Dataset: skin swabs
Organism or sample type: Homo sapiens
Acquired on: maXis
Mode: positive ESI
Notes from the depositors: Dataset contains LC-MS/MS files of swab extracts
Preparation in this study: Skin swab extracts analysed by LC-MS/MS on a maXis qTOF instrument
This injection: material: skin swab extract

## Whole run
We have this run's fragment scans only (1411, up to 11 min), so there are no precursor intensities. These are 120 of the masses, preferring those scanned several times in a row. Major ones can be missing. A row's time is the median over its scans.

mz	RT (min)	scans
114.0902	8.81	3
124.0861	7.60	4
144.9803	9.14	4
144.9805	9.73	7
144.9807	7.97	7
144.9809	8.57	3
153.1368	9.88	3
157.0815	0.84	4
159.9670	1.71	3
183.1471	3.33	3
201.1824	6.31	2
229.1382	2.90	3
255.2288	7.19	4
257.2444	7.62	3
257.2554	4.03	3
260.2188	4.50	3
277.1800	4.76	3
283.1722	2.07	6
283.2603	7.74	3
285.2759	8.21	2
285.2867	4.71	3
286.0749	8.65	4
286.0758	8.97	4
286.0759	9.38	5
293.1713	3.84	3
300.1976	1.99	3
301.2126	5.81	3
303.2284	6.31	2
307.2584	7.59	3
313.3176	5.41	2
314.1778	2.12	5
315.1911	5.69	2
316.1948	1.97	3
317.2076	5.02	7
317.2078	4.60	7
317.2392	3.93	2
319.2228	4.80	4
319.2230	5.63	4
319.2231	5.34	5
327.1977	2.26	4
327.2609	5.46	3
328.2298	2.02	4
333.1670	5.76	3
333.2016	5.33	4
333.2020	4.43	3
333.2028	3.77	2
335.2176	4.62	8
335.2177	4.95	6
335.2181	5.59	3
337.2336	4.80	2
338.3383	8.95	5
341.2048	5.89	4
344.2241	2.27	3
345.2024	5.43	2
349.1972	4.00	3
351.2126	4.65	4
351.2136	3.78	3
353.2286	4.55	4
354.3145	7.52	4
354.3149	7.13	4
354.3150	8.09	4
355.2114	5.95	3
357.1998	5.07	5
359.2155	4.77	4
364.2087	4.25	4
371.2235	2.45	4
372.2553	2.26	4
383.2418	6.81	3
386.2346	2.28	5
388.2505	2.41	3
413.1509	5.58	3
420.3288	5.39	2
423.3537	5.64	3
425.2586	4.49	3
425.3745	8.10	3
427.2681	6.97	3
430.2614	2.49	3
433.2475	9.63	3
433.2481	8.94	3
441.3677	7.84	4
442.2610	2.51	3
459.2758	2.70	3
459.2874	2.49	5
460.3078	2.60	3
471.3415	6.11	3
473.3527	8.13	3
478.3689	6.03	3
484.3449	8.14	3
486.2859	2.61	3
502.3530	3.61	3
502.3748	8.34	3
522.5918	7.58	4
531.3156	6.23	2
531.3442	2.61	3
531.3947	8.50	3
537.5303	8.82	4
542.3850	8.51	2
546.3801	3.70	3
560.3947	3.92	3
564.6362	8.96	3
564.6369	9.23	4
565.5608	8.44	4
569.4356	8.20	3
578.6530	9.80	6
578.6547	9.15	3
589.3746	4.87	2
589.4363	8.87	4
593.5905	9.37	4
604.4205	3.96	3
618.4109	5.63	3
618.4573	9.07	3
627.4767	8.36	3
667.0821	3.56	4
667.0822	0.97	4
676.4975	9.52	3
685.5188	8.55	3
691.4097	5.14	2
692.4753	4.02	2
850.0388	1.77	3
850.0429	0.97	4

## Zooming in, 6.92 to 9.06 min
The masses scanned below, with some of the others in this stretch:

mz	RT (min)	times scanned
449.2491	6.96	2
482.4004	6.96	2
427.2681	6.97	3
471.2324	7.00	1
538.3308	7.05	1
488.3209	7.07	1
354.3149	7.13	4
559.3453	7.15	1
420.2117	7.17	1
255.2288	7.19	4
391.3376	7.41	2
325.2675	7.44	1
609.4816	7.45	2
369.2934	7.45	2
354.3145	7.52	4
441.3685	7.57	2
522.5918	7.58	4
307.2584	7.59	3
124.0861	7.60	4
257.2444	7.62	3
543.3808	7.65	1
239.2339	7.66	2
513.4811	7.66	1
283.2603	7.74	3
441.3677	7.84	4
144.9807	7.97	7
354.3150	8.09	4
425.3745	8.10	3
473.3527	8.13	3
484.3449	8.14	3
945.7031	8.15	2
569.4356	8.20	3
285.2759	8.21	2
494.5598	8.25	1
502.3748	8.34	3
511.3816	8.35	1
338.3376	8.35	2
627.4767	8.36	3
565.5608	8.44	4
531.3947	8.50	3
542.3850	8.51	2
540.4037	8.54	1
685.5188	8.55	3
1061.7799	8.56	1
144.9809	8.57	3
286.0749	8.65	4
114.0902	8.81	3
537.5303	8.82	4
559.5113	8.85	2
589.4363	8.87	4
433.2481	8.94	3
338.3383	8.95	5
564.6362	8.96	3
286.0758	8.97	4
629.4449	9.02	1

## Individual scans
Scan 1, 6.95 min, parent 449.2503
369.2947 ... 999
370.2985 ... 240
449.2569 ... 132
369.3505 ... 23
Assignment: Likely 2-[2-(2-tetradecoxyethoxy)ethoxy]ethyl hydrogen sulfate, CCCCCCCCCCCCCCOCCOCCOCCOS(=O)(=O)O or a close isomer (C20H42O7S, [M+Na]+). Likely class: Organic sulfuric acids and derivatives. A better scan would help confirm this.
Peak formulas, by exact mass: m/z 449.2569 precursor; m/z 369.2947 C20H42NaO4+

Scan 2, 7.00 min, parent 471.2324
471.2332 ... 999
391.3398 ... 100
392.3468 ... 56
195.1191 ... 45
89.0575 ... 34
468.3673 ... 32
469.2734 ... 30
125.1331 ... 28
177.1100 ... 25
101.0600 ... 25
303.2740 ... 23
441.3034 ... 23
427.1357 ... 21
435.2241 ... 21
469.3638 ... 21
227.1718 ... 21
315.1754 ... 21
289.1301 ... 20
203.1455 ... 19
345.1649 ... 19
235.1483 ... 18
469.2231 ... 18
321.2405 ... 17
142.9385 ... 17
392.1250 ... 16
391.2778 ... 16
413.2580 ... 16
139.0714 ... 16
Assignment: Appears at about the same time as scan 1, and together they fit one molecule, C20H42O7S, as [M+Na]+ there and [M+2Na-H]+ here. Without that clue: Mass differences fit SO3 to 391.2778. By mass alone: 125.1331 C9H17+.

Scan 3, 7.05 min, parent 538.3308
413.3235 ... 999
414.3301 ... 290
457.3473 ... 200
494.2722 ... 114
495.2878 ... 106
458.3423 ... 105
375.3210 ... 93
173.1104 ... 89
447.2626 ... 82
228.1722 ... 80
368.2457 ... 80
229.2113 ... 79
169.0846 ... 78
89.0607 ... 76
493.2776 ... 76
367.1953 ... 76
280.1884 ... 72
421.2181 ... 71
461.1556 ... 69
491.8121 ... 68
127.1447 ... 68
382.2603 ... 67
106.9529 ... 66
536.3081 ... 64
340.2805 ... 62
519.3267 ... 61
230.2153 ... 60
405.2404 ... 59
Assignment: Ranked ion formulas (unconfirmed): C26H53NO6PS+, score 0.13. By mass alone: 89.0607 C4H9O2+.

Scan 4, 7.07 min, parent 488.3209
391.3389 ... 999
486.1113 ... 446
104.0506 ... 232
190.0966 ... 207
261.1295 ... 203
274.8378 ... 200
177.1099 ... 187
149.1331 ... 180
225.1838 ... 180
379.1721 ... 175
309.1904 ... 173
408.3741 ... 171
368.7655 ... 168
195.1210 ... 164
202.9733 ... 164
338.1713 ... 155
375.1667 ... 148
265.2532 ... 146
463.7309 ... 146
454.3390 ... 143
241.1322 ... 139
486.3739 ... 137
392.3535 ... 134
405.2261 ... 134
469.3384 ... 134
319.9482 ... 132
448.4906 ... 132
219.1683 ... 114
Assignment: Ion formula probably C22H50NO8S+. This ion alone may not settle the call.

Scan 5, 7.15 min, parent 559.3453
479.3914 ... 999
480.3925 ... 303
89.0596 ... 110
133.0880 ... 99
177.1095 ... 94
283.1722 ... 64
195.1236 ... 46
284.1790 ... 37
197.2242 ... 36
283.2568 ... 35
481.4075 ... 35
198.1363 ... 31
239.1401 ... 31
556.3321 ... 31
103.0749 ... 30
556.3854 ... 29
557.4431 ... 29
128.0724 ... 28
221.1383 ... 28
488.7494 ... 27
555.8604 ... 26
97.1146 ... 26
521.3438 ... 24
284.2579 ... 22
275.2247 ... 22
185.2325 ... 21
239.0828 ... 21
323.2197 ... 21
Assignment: Mass differences fit SO3 to 479.3914. By mass alone: 89.0596 C4H9O2+.

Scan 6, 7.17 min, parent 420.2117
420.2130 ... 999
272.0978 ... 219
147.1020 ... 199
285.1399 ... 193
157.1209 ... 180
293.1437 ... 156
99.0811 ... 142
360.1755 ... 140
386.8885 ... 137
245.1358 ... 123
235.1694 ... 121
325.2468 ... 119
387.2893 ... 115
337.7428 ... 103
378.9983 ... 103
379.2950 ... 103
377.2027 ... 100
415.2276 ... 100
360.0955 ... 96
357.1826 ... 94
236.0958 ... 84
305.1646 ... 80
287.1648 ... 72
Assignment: Composition C24H31NNaO4+; not identified further. This ion alone may not settle the call.

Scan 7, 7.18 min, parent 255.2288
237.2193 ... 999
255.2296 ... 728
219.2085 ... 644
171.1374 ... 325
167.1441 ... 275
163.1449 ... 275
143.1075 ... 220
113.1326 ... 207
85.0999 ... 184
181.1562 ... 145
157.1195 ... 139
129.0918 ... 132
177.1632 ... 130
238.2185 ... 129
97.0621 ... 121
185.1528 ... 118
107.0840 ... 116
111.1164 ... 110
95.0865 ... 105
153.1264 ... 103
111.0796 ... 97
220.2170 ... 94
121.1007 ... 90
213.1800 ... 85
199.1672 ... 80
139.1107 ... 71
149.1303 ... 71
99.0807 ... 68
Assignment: Composition C16H31O2+; not identified further.
Peak formulas, by exact mass: m/z 255.2296 precursor; m/z 237.2193 C16H29O+; m/z 219.2085 C16H27+; m/z 199.1672 C12H23O2+; m/z 185.1528 C11H21O2+; m/z 177.1632 C13H21+; m/z 171.1374 C10H19O2+; m/z 167.1441 C11H19O+; m/z 153.1264 C10H17O+; m/z 143.1075 C8H15O2+; m/z 139.1107 C9H15O+; m/z 129.0918 C7H13O2+; m/z 121.1007 C9H13+; m/z 113.1326 C8H17+; m/z 111.1164 C8H15+; m/z 111.0796 C7H11O+; m/z 107.0840 C8H11+; m/z 99.0807 C6H11O+; m/z 95.0865 C7H11+; m/z 85.0999 C6H13+

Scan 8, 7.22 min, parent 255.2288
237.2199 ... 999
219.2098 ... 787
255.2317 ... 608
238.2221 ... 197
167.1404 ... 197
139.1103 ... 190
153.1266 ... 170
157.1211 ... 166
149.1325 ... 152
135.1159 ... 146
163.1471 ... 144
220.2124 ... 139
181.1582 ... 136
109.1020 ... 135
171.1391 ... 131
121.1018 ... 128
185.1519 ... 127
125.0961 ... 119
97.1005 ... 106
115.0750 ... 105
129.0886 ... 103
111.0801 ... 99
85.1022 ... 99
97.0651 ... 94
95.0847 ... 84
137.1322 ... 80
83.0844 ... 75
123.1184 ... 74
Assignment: Composition C16H31O2+; not identified further.
Peak formulas, by exact mass: m/z 255.2317 precursor; m/z 237.2199 C16H29O+; m/z 219.2098 C16H27+; m/z 185.1519 C11H21O2+; m/z 181.1582 C12H21O+; m/z 171.1391 C10H19O2+; m/z 157.1211 C9H17O2+; m/z 153.1266 C10H17O+; m/z 139.1103 C9H15O+; m/z 137.1322 C10H17+; m/z 135.1159 C10H15+; m/z 125.0961 C8H13O+; m/z 123.1184 C9H15+; m/z 121.1018 C9H13+; m/z 115.0750 C6H11O2+; m/z 111.0801 C7H11O+; m/z 109.1020 C8H13+; m/z 97.1005 C7H13+; m/z 97.0651 C6H9O+; m/z 95.0847 C7H11+; m/z 85.1022 C6H13+; m/z 83.0844 C6H11+

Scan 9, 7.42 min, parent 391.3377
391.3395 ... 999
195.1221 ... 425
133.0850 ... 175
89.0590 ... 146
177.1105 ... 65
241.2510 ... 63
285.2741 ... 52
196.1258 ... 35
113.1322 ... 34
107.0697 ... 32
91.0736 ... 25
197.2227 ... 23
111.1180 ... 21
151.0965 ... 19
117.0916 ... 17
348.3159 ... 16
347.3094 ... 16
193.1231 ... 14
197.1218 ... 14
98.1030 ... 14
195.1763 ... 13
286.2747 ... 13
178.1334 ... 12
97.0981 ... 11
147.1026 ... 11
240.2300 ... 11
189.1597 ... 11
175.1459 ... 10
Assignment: Ion C22H47O5+, likely [M+H]+ of C22H46O5; structure open. Likely class: Organooxygen compounds.
Candidates for C22H46O5 [M+H]+, with the chance of each: 0.48 2-[2-[2-(2-tetradecoxyethoxy)ethoxy]ethoxy]ethanol, CCCCCCCCCCCCCCOCCOCCOCCOCCO; 0.52 other
Peak formulas, by exact mass: m/z 391.3395 precursor; m/z 241.2510 C16H33O+; m/z 195.1221 C8H19O5+; m/z 151.0965 C6H15O4+; m/z 113.1322 C8H17+; m/z 111.1180 C8H15+; m/z 107.0697 C4H11O3+; m/z 91.0736 C4H11O2+

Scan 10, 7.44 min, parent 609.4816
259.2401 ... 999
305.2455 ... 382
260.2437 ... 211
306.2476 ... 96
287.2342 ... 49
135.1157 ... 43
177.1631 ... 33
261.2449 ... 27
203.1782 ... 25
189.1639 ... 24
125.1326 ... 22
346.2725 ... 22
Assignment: Composition C40H65O4+; not identified further.
Peak formulas, by exact mass: m/z 305.2455 C20H33O2+; m/z 287.2342 C20H31O+; m/z 259.2401 C19H31+; m/z 135.1157 C10H15+

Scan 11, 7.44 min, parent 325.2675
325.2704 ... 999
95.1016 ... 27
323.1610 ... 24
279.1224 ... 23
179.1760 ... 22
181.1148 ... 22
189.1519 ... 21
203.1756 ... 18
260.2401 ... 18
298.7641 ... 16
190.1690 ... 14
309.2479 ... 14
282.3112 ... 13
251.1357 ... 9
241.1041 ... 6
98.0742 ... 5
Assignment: Composition C18H38NaO3+; not identified further. This ion alone may not settle the call.

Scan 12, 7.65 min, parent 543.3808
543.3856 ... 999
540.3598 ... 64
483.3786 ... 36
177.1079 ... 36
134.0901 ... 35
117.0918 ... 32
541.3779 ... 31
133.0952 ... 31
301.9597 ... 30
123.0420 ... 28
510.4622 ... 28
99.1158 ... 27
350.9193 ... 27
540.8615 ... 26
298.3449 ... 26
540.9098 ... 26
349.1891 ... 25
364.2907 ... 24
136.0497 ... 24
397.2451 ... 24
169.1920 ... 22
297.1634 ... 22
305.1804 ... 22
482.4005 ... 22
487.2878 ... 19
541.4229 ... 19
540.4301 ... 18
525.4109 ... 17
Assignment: By mass alone: 133.0952 C5H13N2O2+, 99.1158 C7H15+.

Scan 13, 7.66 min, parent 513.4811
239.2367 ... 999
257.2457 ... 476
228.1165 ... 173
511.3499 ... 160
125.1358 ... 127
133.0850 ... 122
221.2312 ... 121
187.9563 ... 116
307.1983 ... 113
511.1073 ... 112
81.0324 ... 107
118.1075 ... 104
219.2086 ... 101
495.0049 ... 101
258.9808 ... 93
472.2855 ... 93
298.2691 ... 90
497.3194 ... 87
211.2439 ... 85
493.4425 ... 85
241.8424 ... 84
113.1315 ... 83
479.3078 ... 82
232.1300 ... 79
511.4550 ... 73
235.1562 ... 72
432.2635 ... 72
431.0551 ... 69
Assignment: Ion formula probably C32H65O4+. A better scan would help confirm this.
Peak formulas, by exact mass: m/z 257.2457 C16H33O2+; m/z 239.2367 C16H31O+; m/z 219.2086 C16H27+; m/z 211.2439 C15H31+; m/z 113.1315 C8H17+; m/z 81.0324 C5H5O+

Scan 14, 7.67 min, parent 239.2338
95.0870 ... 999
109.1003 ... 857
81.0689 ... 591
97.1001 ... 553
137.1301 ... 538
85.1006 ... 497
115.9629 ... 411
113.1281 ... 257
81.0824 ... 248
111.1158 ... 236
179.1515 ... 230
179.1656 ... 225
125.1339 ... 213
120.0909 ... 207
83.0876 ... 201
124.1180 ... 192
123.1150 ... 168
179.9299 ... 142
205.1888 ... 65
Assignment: Composition C16H31O+; not identified further. Likely class: Fatty Acyls.
Peak formulas, by exact mass: m/z 125.1339 C9H17+; m/z 123.1150 C9H15+; m/z 111.1158 C8H15+; m/z 109.1003 C8H13+; m/z 97.1001 C7H13+; m/z 95.0870 C7H11+; m/z 85.1006 C6H13+; m/z 81.0689 C6H9+

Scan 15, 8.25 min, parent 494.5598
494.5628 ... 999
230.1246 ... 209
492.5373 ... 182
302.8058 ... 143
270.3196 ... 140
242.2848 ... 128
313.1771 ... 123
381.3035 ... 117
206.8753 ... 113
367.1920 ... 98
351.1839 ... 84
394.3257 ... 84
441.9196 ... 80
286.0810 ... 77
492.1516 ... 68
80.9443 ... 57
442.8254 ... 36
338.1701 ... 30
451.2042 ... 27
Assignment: Ion formula probably C34H72N+. A better scan would help confirm this.

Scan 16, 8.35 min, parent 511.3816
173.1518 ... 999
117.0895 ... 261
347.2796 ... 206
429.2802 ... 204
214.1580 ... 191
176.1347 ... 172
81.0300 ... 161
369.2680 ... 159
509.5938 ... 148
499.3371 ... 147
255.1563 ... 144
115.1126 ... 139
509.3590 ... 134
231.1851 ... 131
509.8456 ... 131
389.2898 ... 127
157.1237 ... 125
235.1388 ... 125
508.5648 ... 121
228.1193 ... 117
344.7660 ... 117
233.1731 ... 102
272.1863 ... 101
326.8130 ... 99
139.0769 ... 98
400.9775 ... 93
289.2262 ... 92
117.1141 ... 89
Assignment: By mass alone: 157.1237 C9H17O2+, 117.1141 C4H13N4+.

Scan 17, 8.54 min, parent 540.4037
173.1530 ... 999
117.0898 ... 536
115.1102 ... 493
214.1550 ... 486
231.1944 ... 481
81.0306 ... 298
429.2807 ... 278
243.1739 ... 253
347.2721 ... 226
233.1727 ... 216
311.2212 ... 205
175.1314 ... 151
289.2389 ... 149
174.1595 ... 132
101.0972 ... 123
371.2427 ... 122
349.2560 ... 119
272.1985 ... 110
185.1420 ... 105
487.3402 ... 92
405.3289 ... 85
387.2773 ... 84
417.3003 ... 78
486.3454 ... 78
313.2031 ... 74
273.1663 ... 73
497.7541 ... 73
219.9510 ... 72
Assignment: By mass alone: 174.1595 C8H20N3O+.

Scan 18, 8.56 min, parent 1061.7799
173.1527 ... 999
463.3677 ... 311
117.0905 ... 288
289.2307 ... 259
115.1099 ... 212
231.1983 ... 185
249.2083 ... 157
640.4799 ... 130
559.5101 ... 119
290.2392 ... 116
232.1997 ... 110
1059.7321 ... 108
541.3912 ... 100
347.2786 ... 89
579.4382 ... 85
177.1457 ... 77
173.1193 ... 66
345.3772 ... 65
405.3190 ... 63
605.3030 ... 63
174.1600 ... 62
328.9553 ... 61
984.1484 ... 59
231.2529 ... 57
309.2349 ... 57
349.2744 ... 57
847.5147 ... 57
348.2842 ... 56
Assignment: By mass alone: 174.1600 C8H20N3O+.

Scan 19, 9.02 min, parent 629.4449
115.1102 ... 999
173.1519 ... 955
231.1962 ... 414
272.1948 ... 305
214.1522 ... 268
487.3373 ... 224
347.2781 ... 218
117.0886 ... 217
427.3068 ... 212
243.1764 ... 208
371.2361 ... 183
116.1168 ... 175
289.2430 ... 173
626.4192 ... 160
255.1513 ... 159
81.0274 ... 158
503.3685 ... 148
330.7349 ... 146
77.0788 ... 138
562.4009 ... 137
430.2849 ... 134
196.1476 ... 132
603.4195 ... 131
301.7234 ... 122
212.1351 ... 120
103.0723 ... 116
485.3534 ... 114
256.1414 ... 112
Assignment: By mass alone: 116.1168 C5H14N3+.

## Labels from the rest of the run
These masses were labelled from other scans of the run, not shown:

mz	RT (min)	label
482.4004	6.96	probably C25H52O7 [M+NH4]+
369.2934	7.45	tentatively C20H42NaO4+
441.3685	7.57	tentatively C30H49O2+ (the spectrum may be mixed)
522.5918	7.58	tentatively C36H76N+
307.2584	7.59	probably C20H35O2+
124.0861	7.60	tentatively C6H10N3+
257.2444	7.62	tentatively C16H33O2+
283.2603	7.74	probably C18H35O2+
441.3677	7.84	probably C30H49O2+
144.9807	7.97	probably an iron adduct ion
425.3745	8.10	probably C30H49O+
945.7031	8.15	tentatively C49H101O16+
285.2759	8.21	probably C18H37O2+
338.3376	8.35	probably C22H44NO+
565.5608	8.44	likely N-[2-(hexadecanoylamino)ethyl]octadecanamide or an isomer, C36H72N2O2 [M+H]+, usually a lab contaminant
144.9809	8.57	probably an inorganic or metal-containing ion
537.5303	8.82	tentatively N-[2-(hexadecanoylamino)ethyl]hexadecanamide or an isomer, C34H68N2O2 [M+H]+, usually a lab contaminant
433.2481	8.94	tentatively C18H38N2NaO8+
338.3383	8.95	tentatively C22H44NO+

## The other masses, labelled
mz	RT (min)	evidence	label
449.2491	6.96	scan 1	likely 2-[2-(2-tetradecoxyethoxy)ethoxy]ethyl hydrogen sulfate or an isomer, C20H42O7S [M+Na]+, usually a lab contaminant
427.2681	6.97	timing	probably [M+H]+ of the molecule that gives 449.2491 (C20H42O7S), usually a lab contaminant
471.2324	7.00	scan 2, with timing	probably [M+2Na-H]+ of the molecule that gives 449.2491 (C20H42O7S), usually a lab contaminant
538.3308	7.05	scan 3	unknown
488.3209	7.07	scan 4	tentatively C22H50NO8S+
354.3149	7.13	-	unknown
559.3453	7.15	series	likely an ethoxylated polymer, one of a series 44.026 Da apart in neutral mass
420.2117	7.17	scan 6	probably C24H31NNaO4+
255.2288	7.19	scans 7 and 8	C16H31O2+
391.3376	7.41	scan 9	probably C22H46O5 [M+H]+, in a PEG-type series, so probably a contaminant
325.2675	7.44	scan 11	probably C18H38NaO3+
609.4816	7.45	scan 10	C40H65O4+
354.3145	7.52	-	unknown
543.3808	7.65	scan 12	unknown
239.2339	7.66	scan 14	C16H31O+
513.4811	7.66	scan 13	tentatively C32H65O4+
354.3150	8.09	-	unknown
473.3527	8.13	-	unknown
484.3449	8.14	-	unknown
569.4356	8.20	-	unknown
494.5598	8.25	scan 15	tentatively C34H72N+
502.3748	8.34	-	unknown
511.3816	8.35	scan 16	unknown
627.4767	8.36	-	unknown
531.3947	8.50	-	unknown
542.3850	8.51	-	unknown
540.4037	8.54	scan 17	unknown
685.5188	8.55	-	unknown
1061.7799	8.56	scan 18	unknown
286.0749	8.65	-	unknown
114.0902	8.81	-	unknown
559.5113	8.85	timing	probably [M+Na]+ of the molecule that gives 537.5303 (tentatively N-[2-(hexadecanoylamino)ethyl]hexadecanamide or an isomer), usually a lab contaminant
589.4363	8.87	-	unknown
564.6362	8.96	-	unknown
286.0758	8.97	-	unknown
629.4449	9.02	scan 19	unknown

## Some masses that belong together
- At 6.96 min, 3 masses probably come from one molecule, likely 2-[2-(2-tetradecoxyethoxy)ethoxy]ethyl hydrogen sulfate or an isomer (C20H42O7S), usually a lab contaminant: 449.2491 [M+Na]+, 427.2681 [M+H]+ and 471.2324 [M+2Na-H]+.
- At 8.82 min, 2 masses probably come from one molecule, tentatively N-[2-(hexadecanoylamino)ethyl]hexadecanamide or an isomer (C34H68N2O2), usually a lab contaminant: 537.5303 [M+H]+ and 559.5113 [M+Na]+.